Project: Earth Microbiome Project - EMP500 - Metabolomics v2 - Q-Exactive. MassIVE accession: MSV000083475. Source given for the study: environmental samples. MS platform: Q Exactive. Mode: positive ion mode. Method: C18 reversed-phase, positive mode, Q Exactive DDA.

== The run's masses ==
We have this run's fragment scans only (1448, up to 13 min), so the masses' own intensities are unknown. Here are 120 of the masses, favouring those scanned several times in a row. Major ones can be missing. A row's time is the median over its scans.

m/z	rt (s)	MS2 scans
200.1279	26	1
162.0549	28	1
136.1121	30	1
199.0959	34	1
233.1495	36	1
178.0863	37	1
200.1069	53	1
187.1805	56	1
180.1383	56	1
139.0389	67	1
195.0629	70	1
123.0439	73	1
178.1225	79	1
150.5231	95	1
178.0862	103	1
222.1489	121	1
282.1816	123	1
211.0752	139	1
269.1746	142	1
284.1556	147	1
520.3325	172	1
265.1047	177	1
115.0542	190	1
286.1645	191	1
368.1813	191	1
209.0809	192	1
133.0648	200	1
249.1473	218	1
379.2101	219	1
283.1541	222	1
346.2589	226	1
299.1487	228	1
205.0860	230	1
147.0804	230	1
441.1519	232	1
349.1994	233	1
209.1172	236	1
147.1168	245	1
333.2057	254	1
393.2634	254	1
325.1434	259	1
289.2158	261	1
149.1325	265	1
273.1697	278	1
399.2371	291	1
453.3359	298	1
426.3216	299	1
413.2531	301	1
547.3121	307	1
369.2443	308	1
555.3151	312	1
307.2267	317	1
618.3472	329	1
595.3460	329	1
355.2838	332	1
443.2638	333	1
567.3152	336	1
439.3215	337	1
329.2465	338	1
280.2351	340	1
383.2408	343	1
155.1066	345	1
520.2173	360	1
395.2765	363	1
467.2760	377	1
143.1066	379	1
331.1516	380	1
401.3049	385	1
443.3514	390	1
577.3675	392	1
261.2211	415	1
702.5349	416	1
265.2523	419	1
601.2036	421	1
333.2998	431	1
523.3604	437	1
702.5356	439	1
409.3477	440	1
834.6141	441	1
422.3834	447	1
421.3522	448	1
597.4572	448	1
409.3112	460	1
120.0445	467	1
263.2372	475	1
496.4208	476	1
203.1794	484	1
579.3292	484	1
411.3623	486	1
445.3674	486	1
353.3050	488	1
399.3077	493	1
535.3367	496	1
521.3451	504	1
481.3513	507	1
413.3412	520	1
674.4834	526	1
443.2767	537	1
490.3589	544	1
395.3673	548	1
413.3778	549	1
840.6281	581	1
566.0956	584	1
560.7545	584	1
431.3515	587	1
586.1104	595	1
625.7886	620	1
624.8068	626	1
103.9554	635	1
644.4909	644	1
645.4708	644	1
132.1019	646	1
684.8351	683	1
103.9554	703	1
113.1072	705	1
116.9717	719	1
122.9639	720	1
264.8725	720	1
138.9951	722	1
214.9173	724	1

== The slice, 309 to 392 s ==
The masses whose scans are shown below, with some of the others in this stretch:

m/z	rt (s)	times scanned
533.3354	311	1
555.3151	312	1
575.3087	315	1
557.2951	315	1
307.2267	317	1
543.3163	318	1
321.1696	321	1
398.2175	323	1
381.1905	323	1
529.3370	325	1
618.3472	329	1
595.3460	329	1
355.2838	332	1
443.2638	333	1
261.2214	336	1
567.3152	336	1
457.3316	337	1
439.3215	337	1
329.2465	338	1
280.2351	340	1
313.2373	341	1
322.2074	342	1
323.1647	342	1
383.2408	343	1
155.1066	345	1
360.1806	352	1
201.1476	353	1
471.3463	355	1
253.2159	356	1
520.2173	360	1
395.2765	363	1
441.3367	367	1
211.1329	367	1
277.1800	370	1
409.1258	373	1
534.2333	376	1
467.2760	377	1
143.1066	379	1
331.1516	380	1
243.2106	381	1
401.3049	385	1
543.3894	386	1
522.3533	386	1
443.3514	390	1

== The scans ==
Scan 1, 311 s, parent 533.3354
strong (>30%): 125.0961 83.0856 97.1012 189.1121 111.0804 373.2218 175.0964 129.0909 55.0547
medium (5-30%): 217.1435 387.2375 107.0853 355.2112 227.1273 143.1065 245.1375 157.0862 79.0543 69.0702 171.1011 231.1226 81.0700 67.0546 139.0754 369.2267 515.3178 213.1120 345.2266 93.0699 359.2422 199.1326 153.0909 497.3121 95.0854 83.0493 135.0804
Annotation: Formula only (level 4): ion C23H48F3N4O4S+; adduct uncertain.
Peaks: m/z 497.3121 C23H44F3N4O2S+ loss of 2 H2O; m/z 387.2375 C18H37F2O4S+; m/z 373.2218 C17H35F2O4S+; m/z 369.2267 C18H35F2O3S+; m/z 359.2422 C20H36FO2S+; m/z 355.2112 C17H33F2O3S+; m/z 245.1375 C13H22FOS+; m/z 231.1226 C12H16F3N+•; m/z 217.1435 C11H21O4+; m/z 199.1326 C11H19O3+; m/z 189.1121 C9H17O4+; m/z 175.0964 C8H15O4+; m/z 171.1011 C9H15O3+; m/z 157.0862 C8H13O3+; m/z 153.0909 C9H13O2+; m/z 143.1065 C8H15O2+; m/z 139.0754 C8H11O2+; m/z 135.0804 C9H11O+; m/z 129.0909 C7H13O2+; m/z 125.0961 C8H13O+; m/z 111.0804 C7H11O+; m/z 107.0853 C8H11+; m/z 97.1012 C7H13+; m/z 95.0854 C7H11+; m/z 93.0699 C7H9+; m/z 83.0856 C6H11+; m/z 83.0493 C5H7O+; m/z 81.0700 C6H9+; m/z 79.0543 C6H7+; m/z 69.0702 C5H9+; m/z 67.0546 C5H7+; m/z 55.0547 C4H7+

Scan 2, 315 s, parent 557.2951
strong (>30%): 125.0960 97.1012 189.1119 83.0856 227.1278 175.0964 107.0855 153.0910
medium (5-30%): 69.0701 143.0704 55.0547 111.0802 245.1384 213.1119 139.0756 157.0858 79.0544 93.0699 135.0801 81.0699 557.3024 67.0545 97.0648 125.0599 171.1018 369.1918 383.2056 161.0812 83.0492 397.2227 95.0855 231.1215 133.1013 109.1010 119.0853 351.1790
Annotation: Composition C28H45O11+; not identified further. Estimated probability 0.95.
Peaks: m/z 397.2227 C21H33O7+; m/z 383.2056 C20H31O7+; m/z 351.1790 C19H27O6+; m/z 245.1384 C12H21O5+; m/z 227.1278 C12H19O4+; m/z 213.1119 C11H17O4+; m/z 189.1119 C9H17O4+; m/z 175.0964 C8H15O4+; m/z 171.1018 C9H15O3+; m/z 161.0812 C7H13O4+; m/z 157.0858 C8H13O3+; m/z 153.0910 C9H13O2+; m/z 143.0704 C7H11O3+; m/z 139.0756 C8H11O2+; m/z 135.0801 C9H11O+; m/z 133.1013 C10H13+; m/z 125.0960 C8H13O+; m/z 125.0599 C7H9O2+; m/z 119.0853 C9H11+; m/z 111.0802 C7H11O+; m/z 109.1010 C8H13+; m/z 107.0855 C8H11+; m/z 97.1012 C7H13+; m/z 97.0648 C6H9O+; m/z 95.0855 C7H11+; m/z 93.0699 C7H9+; m/z 83.0856 C6H11+; m/z 83.0492 C5H7O+; m/z 81.0699 C6H9+; m/z 79.0544 C6H7+; m/z 69.0701 C5H9+; m/z 67.0545 C5H7+; m/z 55.0547 C4H7+

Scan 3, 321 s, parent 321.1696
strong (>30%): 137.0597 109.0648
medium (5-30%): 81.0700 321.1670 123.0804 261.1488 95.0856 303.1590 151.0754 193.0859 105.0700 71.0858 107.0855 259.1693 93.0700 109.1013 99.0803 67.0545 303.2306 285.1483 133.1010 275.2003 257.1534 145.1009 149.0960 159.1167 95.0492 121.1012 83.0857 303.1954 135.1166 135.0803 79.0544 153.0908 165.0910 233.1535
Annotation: Composition C18H25O5+; not identified further. Estimated probability 0.99.
Peaks: m/z 321.1670 C18H25O5+ precursor; m/z 303.1590 C18H23O4+ loss of H2O; m/z 285.1483 C18H21O3+ loss of 2 H2O; m/z 261.1488 C16H21O3+ loss of C2H4O2; m/z 259.1693 C17H23O2+ loss of CH2O3; m/z 257.1534 C17H21O2+ loss of CH2O2 + H2O; m/z 233.1535 C15H21O2+ loss of C3H4O3; m/z 193.0859 C11H13O3+; m/z 165.0910 C10H13O2+; m/z 159.1167 C12H15+; m/z 153.0908 C9H13O2+; m/z 151.0754 C9H11O2+; m/z 149.0960 C10H13O+; m/z 145.1009 C11H13+; m/z 137.0597 C8H9O2+; m/z 135.1166 C10H15+; m/z 135.0803 C9H11O+; m/z 133.1010 C10H13+; m/z 123.0804 C8H11O+; m/z 109.1013 C8H13+; m/z 109.0648 C7H9O+; m/z 107.0855 C8H11+; m/z 105.0700 C8H9+; m/z 99.0803 C6H11O+; m/z 95.0856 C7H11+; m/z 95.0492 C6H7O+; m/z 93.0700 C7H9+; m/z 83.0857 C6H11+; m/z 81.0700 C6H9+; m/z 79.0544 C6H7+; m/z 71.0858 C5H11+; m/z 67.0545 C5H7+

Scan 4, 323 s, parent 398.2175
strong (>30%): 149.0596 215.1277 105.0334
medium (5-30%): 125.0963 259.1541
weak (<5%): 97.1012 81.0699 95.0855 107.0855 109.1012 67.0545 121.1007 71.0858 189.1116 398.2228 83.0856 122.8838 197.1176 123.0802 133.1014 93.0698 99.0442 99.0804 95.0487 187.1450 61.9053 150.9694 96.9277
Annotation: C20H32NO7+; most likely C20H28O7 as [M+NH4]+. No structure assigned. Estimated probability 0.97. Class: Benzene and substituted derivatives.
Chance of each structure for C20H28O7 [M+NH4]+: O=C(O)CCCCCCCC(=O)OCCOCCOC(=O)c1ccccc1 (in silico) 0.14; something else 0.86
Peaks: m/z 259.1541 C13H23O5+; m/z 215.1277 C11H19O4+; m/z 149.0596 C9H9O2+; m/z 125.0963 C8H13O+; m/z 105.0334 C7H5O+; m/z 97.1012 C7H13+; m/z 81.0699 C6H9+

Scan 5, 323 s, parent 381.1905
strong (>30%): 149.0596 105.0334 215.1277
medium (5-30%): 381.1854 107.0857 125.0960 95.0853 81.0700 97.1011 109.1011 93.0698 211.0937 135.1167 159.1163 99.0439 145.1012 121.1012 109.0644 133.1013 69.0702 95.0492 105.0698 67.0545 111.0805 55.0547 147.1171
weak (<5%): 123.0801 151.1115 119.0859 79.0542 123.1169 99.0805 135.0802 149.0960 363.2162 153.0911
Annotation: Elutes with scan 4, and the two masses fit one molecule, C20H28O7, as [M+NH4]+ there and [M+H]+ here. The ion is then C20H29O7+.
Chance of each structure for C20H28O7 [M+H]+: O=C(O)CCCCCCCC(=O)OCCOCCOC(=O)c1ccccc1 (in silico) 0.20; something else 0.80
Peaks: m/z 215.1277 C11H19O4+; m/z 159.1163 C12H15+; m/z 151.1115 C10H15O+; m/z 149.0960 C10H13O+; m/z 149.0596 C9H9O2+; m/z 147.1171 C11H15+; m/z 145.1012 C11H13+; m/z 135.1167 C10H15+; m/z 135.0802 C9H11O+; m/z 133.1013 C10H13+; m/z 125.0960 C8H13O+; m/z 123.1169 C9H15+; m/z 123.0801 C8H11O+; m/z 119.0859 C9H11+; m/z 111.0805 C7H11O+; m/z 109.1011 C8H13+; m/z 109.0644 C7H9O+; m/z 107.0857 C8H11+; m/z 105.0698 C8H9+; m/z 105.0334 C7H5O+; m/z 99.0805 C6H11O+; m/z 99.0439 C5H7O2+; m/z 97.1011 C7H13+; m/z 95.0853 C7H11+; m/z 95.0492 C6H7O+; m/z 93.0698 C7H9+; m/z 81.0700 C6H9+; m/z 79.0542 C6H7+; m/z 69.0702 C5H9+; m/z 67.0545 C5H7+; m/z 55.0547 C4H7+

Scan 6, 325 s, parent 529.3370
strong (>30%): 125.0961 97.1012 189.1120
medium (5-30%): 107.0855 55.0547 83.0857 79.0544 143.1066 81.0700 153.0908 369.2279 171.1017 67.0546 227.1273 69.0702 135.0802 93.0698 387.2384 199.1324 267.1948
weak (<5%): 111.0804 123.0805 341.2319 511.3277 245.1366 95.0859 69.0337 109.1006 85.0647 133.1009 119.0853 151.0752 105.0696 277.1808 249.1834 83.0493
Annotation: Ion formula probably C28H49O9+. This ion alone may not settle the call. Estimated probability 0.82.
Peaks: m/z 511.3277 C28H47O8+ loss of H2O; m/z 387.2384 C20H35O7+; m/z 369.2279 C20H33O6+; m/z 341.2319 C19H33O5+; m/z 267.1948 C16H27O3+; m/z 227.1273 C12H19O4+; m/z 199.1324 C11H19O3+; m/z 189.1120 C9H17O4+; m/z 171.1017 C9H15O3+; m/z 153.0908 C9H13O2+; m/z 143.1066 C8H15O2+; m/z 135.0802 C9H11O+; m/z 125.0961 C8H13O+; m/z 123.0805 C8H11O+; m/z 111.0804 C7H11O+; m/z 107.0855 C8H11+; m/z 97.1012 C7H13+; m/z 95.0859 C7H11+; m/z 93.0698 C7H9+; m/z 83.0857 C6H11+; m/z 81.0700 C6H9+; m/z 79.0544 C6H7+; m/z 69.0702 C5H9+; m/z 67.0546 C5H7+; m/z 55.0547 C4H7+

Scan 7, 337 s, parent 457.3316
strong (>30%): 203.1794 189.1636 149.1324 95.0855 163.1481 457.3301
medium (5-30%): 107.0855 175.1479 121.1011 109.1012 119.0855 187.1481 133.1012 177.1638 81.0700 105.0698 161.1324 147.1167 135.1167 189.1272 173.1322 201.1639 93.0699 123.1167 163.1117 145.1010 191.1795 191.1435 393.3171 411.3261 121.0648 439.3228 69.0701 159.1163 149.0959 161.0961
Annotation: Level 3: related to the [M+H]+ ion of 3-Hydroxy-11-ursen-28,13-olide, CC1CCC23CCC4(C)C5(C)CCC6C(C)(C)C(O)CCC6(C)C5C=CC4(OC2=O)C3C1C, with +O -CH2 (+1.9793 Da). Likely C29H44O4, observed as [M+H]+. The formula is firmer than the structure.
Peaks: m/z 457.3301 C29H45O4+ precursor; m/z 411.3261 C28H43O2+ loss of CH2O2; m/z 203.1794 C15H23+; m/z 201.1639 C15H21+; m/z 191.1795 C14H23+; m/z 191.1435 C13H19O+; m/z 189.1636 C14H21+; m/z 189.1272 C13H17O+; m/z 187.1481 C14H19+; m/z 177.1638 C13H21+; m/z 175.1479 C13H19+; m/z 173.1322 C13H17+; m/z 163.1481 C12H19+; m/z 163.1117 C11H15O+; m/z 161.1324 C12H17+; m/z 161.0961 C11H13O+; m/z 159.1163 C12H15+; m/z 149.1324 C11H17+; m/z 149.0959 C10H13O+; m/z 147.1167 C11H15+; m/z 145.1010 C11H13+; m/z 135.1167 C10H15+; m/z 133.1012 C10H13+; m/z 123.1167 C9H15+; m/z 121.0648 C8H9O+; m/z 119.0855 C9H11+; m/z 109.1012 C8H13+; m/z 107.0855 C8H11+; m/z 105.0698 C8H9+; m/z 95.0855 C7H11+; m/z 93.0699 C7H9+; m/z 81.0700 C6H9+

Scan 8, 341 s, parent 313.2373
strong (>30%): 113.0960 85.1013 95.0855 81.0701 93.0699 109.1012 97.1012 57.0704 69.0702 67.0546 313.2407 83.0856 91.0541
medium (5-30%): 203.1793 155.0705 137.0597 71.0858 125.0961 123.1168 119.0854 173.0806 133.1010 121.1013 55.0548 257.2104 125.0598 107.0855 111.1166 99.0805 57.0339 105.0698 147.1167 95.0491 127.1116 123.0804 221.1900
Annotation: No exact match. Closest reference: MG 16:1 ([M+H-H2O]+ 311.2581), shifted by +1.9793 (+O -CH2). That gives C18H33O4+. The scaffold is a hypothesis.
Peaks: m/z 313.2407 C18H33O4+ precursor; m/z 221.1900 C15H25O+ loss of C3H8O3; m/z 127.1116 C8H15O+; m/z 125.0961 C8H13O+; m/z 123.1168 C9H15+; m/z 123.0804 C8H11O+; m/z 119.0854 C9H11+; m/z 113.0960 C7H13O+; m/z 111.1166 C8H15+; m/z 109.1012 C8H13+; m/z 107.0855 C8H11+; m/z 105.0698 C8H9+; m/z 99.0805 C6H11O+; m/z 97.1012 C7H13+; m/z 95.0855 C7H11+; m/z 95.0491 C6H7O+; m/z 93.0699 C7H9+; m/z 85.1013 C6H13+; m/z 83.0856 C6H11+; m/z 81.0701 C6H9+; m/z 71.0858 C5H11+; m/z 69.0702 C5H9+; m/z 67.0546 C5H7+; m/z 57.0704 C4H9+; m/z 57.0339 C3H5O+; m/z 55.0548 C4H7+

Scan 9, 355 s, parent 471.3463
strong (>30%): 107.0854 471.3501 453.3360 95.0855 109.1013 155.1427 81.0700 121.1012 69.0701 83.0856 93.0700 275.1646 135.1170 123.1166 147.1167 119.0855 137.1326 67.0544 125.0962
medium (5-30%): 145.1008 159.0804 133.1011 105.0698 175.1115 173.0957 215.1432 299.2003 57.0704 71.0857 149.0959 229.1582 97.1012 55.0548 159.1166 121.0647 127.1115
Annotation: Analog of Ergosterol peroxide (CC(C)C(C)C=CC(C)C1CCC2C1(C)CCC1C23C=CC2(CC(O)CCC12C)OO3); mass difference +42.0106, +C2H2O. That gives C30H46O4 ([M+H]+). Treat the relationship as a lead only.
Peaks: m/z 471.3501 C30H47O4+ precursor; m/z 453.3360 C30H45O3+ loss of H2O; m/z 229.1582 C16H21O+; m/z 215.1432 C15H19O+; m/z 175.1115 C12H15O+; m/z 173.0957 C12H13O+; m/z 159.1166 C12H15+; m/z 149.0959 C10H13O+; m/z 147.1167 C11H15+; m/z 145.1008 C11H13+; m/z 137.1326 C10H17+; m/z 135.1170 C10H15+; m/z 133.1011 C10H13+; m/z 125.0962 C8H13O+; m/z 123.1166 C9H15+; m/z 121.0647 C8H9O+; m/z 119.0855 C9H11+; m/z 109.1013 C8H13+; m/z 107.0854 C8H11+; m/z 105.0698 C8H9+; m/z 97.1012 C7H13+; m/z 95.0855 C7H11+; m/z 93.0700 C7H9+; m/z 83.0856 C6H11+; m/z 81.0700 C6H9+; m/z 69.0701 C5H9+; m/z 67.0544 C5H7+; m/z 57.0704 C4H9+; m/z 55.0548 C4H7+

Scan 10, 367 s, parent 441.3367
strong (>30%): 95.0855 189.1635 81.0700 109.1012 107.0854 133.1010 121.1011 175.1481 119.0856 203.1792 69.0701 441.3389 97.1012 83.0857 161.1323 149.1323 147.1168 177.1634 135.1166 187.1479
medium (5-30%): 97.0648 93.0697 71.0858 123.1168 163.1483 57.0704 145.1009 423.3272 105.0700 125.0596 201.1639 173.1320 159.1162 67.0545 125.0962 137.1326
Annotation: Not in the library, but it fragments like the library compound (C=C(C)C1CCC2(COC(C)=O)CCC3(C)C(CCC4C5(C)CCC(=O)C(C)(C)C5CCC43C)C12) offset by -42.0470 = -C3H6. So [M+H]+ of C29H44O3. The scaffold is a hypothesis.
Peaks: m/z 441.3389 C29H45O3+ precursor; m/z 203.1792 C15H23+; m/z 201.1639 C15H21+; m/z 189.1635 C14H21+; m/z 187.1479 C14H19+; m/z 177.1634 C13H21+; m/z 175.1481 C13H19+; m/z 173.1320 C13H17+; m/z 163.1483 C12H19+; m/z 161.1323 C12H17+; m/z 159.1162 C12H15+; m/z 149.1323 C11H17+; m/z 147.1168 C11H15+; m/z 145.1009 C11H13+; m/z 137.1326 C10H17+; m/z 135.1166 C10H15+; m/z 133.1010 C10H13+; m/z 123.1168 C9H15+; m/z 119.0856 C9H11+; m/z 109.1012 C8H13+; m/z 107.0854 C8H11+; m/z 105.0700 C8H9+; m/z 95.0855 C7H11+; m/z 93.0697 C7H9+; m/z 83.0857 C6H11+; m/z 81.0700 C6H9+; m/z 69.0701 C5H9+; m/z 67.0545 C5H7+; m/z 57.0704 C4H9+

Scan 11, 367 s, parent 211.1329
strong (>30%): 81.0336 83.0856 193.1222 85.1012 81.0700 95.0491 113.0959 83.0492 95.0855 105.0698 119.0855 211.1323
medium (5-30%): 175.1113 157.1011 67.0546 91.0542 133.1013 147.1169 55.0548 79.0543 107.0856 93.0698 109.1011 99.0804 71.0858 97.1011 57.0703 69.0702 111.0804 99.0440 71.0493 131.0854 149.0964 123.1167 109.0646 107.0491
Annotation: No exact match. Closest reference: FA 18:3;O ([M+H]+ 295.2268), shifted by -84.0939 (-C6H12). Likely C12H18O3, observed as [M+H]+. The scaffold is a hypothesis.
Peaks: m/z 211.1323 C12H19O3+ precursor; m/z 193.1222 C12H17O2+ loss of H2O; m/z 175.1113 C12H15O+ loss of 2 H2O; m/z 147.1169 C11H15+ loss of CH2O2 + H2O; m/z 133.1013 C10H13+ loss of C2H6O3; m/z 131.0854 C10H11+; m/z 123.1167 C9H15+ loss of C3H4O3; m/z 119.0855 C9H11+ loss of C3H8O3; m/z 113.0959 C7H13O+ loss of C5H6O2; m/z 109.1011 C8H13+; m/z 107.0856 C8H11+; m/z 107.0491 C7H7O+; m/z 105.0698 C8H9+; m/z 99.0804 C6H11O+; m/z 97.1011 C7H13+; m/z 95.0855 C7H11+; m/z 95.0491 C6H7O+; m/z 93.0698 C7H9+; m/z 91.0542 C7H7+; m/z 85.1012 C6H13+; m/z 83.0856 C6H11+; m/z 83.0492 C5H7O+; m/z 81.0700 C6H9+; m/z 81.0336 C5H5O+; m/z 79.0543 C6H7+; m/z 71.0858 C5H11+; m/z 71.0493 C4H7O+; m/z 69.0702 C5H9+; m/z 67.0546 C5H7+; m/z 57.0703 C4H9+; m/z 55.0548 C4H7+

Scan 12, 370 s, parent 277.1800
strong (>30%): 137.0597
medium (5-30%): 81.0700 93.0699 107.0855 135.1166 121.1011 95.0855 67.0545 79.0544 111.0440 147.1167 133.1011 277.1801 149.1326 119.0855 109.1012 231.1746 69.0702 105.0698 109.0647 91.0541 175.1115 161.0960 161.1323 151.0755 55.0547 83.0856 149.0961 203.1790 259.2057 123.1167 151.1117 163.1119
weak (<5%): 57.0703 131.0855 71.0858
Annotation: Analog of 4,4a-Dimethyl-6-prop-1-en-2-yl-1,3,4,5,6,7-hexahydronaphthalen-2-one (C=C(C)C1CC=C2CC(=O)CC(C)C2(C)C1); mass difference +58.0055, +C2H2O2. Likely C17H24O3, observed as [M+H]+. Treat the relationship as a lead only.
Peaks: m/z 277.1801 C17H25O3+ precursor; m/z 163.1119 C11H15O+; m/z 161.1323 C12H17+; m/z 161.0960 C11H13O+; m/z 151.0755 C9H11O2+; m/z 149.1326 C11H17+; m/z 149.0961 C10H13O+; m/z 137.0597 C8H9O2+; m/z 135.1166 C10H15+; m/z 133.1011 C10H13+; m/z 131.0855 C10H11+; m/z 123.1167 C9H15+; m/z 119.0855 C9H11+; m/z 111.0440 C6H7O2+; m/z 109.1012 C8H13+; m/z 109.0647 C7H9O+; m/z 107.0855 C8H11+; m/z 105.0698 C8H9+; m/z 95.0855 C7H11+; m/z 93.0699 C7H9+; m/z 91.0541 C7H7+; m/z 83.0856 C6H11+; m/z 81.0700 C6H9+; m/z 79.0544 C6H7+; m/z 69.0702 C5H9+; m/z 67.0545 C5H7+; m/z 57.0703 C4H9+; m/z 55.0547 C4H7+

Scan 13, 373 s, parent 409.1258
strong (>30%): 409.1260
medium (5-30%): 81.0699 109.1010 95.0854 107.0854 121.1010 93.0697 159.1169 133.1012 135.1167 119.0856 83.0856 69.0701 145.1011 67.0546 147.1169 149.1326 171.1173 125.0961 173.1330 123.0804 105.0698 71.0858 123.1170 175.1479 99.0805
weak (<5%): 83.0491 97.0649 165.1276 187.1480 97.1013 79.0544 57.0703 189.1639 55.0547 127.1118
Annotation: Ion formula probably C21H22NaO7+. Estimated probability 0.56.
Peaks: m/z 409.1260 C21H22NaO7+ precursor; m/z 187.1480 C14H19+; m/z 175.1479 C13H19+; m/z 173.1330 C13H17+; m/z 171.1173 C13H15+; m/z 165.1276 C11H17O+; m/z 159.1169 C12H15+; m/z 149.1326 C11H17+; m/z 147.1169 C11H15+; m/z 145.1011 C11H13+; m/z 135.1167 C10H15+; m/z 133.1012 C10H13+; m/z 127.1118 C8H15O+; m/z 125.0961 C8H13O+; m/z 123.1170 C9H15+; m/z 123.0804 C8H11O+; m/z 119.0856 C9H11+; m/z 109.1010 C8H13+; m/z 107.0854 C8H11+; m/z 105.0698 C8H9+; m/z 99.0805 C6H11O+; m/z 97.1013 C7H13+; m/z 97.0649 C6H9O+; m/z 95.0854 C7H11+; m/z 93.0697 C7H9+; m/z 83.0856 C6H11+; m/z 83.0491 C5H7O+; m/z 81.0699 C6H9+; m/z 79.0544 C6H7+; m/z 71.0858 C5H11+; m/z 69.0701 C5H9+; m/z 67.0546 C5H7+; m/z 57.0703 C4H9+; m/z 55.0547 C4H7+

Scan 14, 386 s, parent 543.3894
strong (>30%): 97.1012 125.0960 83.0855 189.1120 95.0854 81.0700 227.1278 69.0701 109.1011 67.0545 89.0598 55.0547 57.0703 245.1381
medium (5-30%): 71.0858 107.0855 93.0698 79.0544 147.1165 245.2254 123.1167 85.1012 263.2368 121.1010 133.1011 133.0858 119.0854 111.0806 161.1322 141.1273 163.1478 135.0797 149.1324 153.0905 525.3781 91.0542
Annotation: Ion formula probably C30H55O8+. Estimated probability 0.56.
Peaks: m/z 525.3781 C30H53O7+ loss of H2O; m/z 263.2368 C18H31O+; m/z 245.2254 C18H29+; m/z 245.1381 C12H21O5+; m/z 227.1278 C12H19O4+; m/z 189.1120 C9H17O4+; m/z 163.1478 C12H19+; m/z 161.1322 C12H17+; m/z 153.0905 C9H13O2+; m/z 149.1324 C11H17+; m/z 147.1165 C11H15+; m/z 141.1273 C9H17O+; m/z 135.0797 C9H11O+; m/z 133.1011 C10H13+; m/z 125.0960 C8H13O+; m/z 123.1167 C9H15+; m/z 119.0854 C9H11+; m/z 111.0806 C7H11O+; m/z 109.1011 C8H13+; m/z 107.0855 C8H11+; m/z 97.1012 C7H13+; m/z 95.0854 C7H11+; m/z 93.0698 C7H9+; m/z 91.0542 C7H7+; m/z 85.1012 C6H13+; m/z 83.0855 C6H11+; m/z 81.0700 C6H9+; m/z 79.0544 C6H7+; m/z 71.0858 C5H11+; m/z 69.0701 C5H9+; m/z 67.0545 C5H7+; m/z 57.0703 C4H9+; m/z 55.0547 C4H7+

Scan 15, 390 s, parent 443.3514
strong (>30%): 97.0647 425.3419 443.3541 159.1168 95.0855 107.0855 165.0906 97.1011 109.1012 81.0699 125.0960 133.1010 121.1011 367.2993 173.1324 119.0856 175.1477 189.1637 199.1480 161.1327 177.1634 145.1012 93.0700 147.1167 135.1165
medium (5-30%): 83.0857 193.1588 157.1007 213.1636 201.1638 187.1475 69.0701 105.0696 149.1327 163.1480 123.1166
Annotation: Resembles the [M+H]+ spectrum of 22-Hydoxy-2-hopen-1-one (CC(C)(O)C1CCC2(C)C1CCC1(C)C2CCC2C3(C)C(=O)C=CC(C)(C)C3CCC21C, m/z 441.3727); the precursor differs by +O -CH2. So [M+H]+ of C29H46O3. The formula is firmer than the structure.
Peaks: m/z 443.3541 C29H47O3+ precursor; m/z 425.3419 C29H45O2+ loss of H2O; m/z 367.2993 C26H39O+ loss of C3H8O2; m/z 213.1636 C16H21+; m/z 201.1638 C15H21+; m/z 199.1480 C15H19+; m/z 193.1588 C13H21O+; m/z 189.1637 C14H21+; m/z 187.1475 C14H19+; m/z 177.1634 C13H21+; m/z 175.1477 C13H19+; m/z 173.1324 C13H17+; m/z 163.1480 C12H19+; m/z 161.1327 C12H17+; m/z 159.1168 C12H15+; m/z 149.1327 C11H17+; m/z 147.1167 C11H15+; m/z 145.1012 C11H13+; m/z 135.1165 C10H15+; m/z 133.1010 C10H13+; m/z 125.0960 C8H13O+; m/z 123.1166 C9H15+; m/z 119.0856 C9H11+; m/z 109.1012 C8H13+; m/z 107.0855 C8H11+; m/z 105.0696 C8H9+; m/z 97.0647 C6H9O+; m/z 95.0855 C7H11+; m/z 93.0700 C7H9+; m/z 83.0857 C6H11+; m/z 81.0699 C6H9+; m/z 69.0701 C5H9+

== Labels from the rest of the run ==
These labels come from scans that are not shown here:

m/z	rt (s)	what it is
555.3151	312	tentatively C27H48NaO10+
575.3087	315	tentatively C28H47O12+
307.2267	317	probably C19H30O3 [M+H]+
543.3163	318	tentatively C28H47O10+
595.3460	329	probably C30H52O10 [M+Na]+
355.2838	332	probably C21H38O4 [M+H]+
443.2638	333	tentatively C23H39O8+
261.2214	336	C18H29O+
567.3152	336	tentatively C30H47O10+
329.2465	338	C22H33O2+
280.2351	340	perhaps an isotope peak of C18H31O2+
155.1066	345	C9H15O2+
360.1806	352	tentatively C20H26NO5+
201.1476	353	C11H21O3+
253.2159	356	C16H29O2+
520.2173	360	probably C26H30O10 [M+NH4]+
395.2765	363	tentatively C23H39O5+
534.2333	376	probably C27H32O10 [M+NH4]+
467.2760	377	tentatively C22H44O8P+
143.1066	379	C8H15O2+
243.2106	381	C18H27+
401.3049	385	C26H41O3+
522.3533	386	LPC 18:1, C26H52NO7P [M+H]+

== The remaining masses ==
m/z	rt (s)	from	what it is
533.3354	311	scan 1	C23H48F3N4O4S+
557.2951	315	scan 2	C28H45O11+
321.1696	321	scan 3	C18H25O5+
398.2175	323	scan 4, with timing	probably [M+NH4]+ of the molecule that gives 381.1905 (C20H28O7)
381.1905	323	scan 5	probably C20H28O7 [M+H]+
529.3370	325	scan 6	tentatively C28H49O9+
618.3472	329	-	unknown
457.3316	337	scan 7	probably C29H44O4 [M+H]+
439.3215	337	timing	probably [M+H-H2O]+ of the molecule that gives 457.3316 (C29H44O4)
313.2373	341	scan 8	C18H33O4+
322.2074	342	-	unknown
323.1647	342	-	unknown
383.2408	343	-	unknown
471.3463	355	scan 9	probably C30H46O4 [M+H]+
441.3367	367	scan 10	probably C29H44O3 [M+H]+
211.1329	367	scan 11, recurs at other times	probably C12H18O3 [M+H]+ (perhaps background, or a peak's tail)
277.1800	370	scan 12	probably C17H24O3 [M+H]+
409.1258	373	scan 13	tentatively C21H22NaO7+
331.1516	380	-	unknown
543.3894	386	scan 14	tentatively C30H55O8+
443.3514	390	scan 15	probably C29H46O3 [M+H]+

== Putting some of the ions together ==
- At 323 s, 2 masses probably come from one molecule, C20H28O7: 381.1905 [M+H]+ and 398.2175 [M+NH4]+.
- At 337 s, 2 masses probably come from one molecule, C29H44O4: 457.3316 [M+H]+ and 439.3215 [M+H-H2O]+.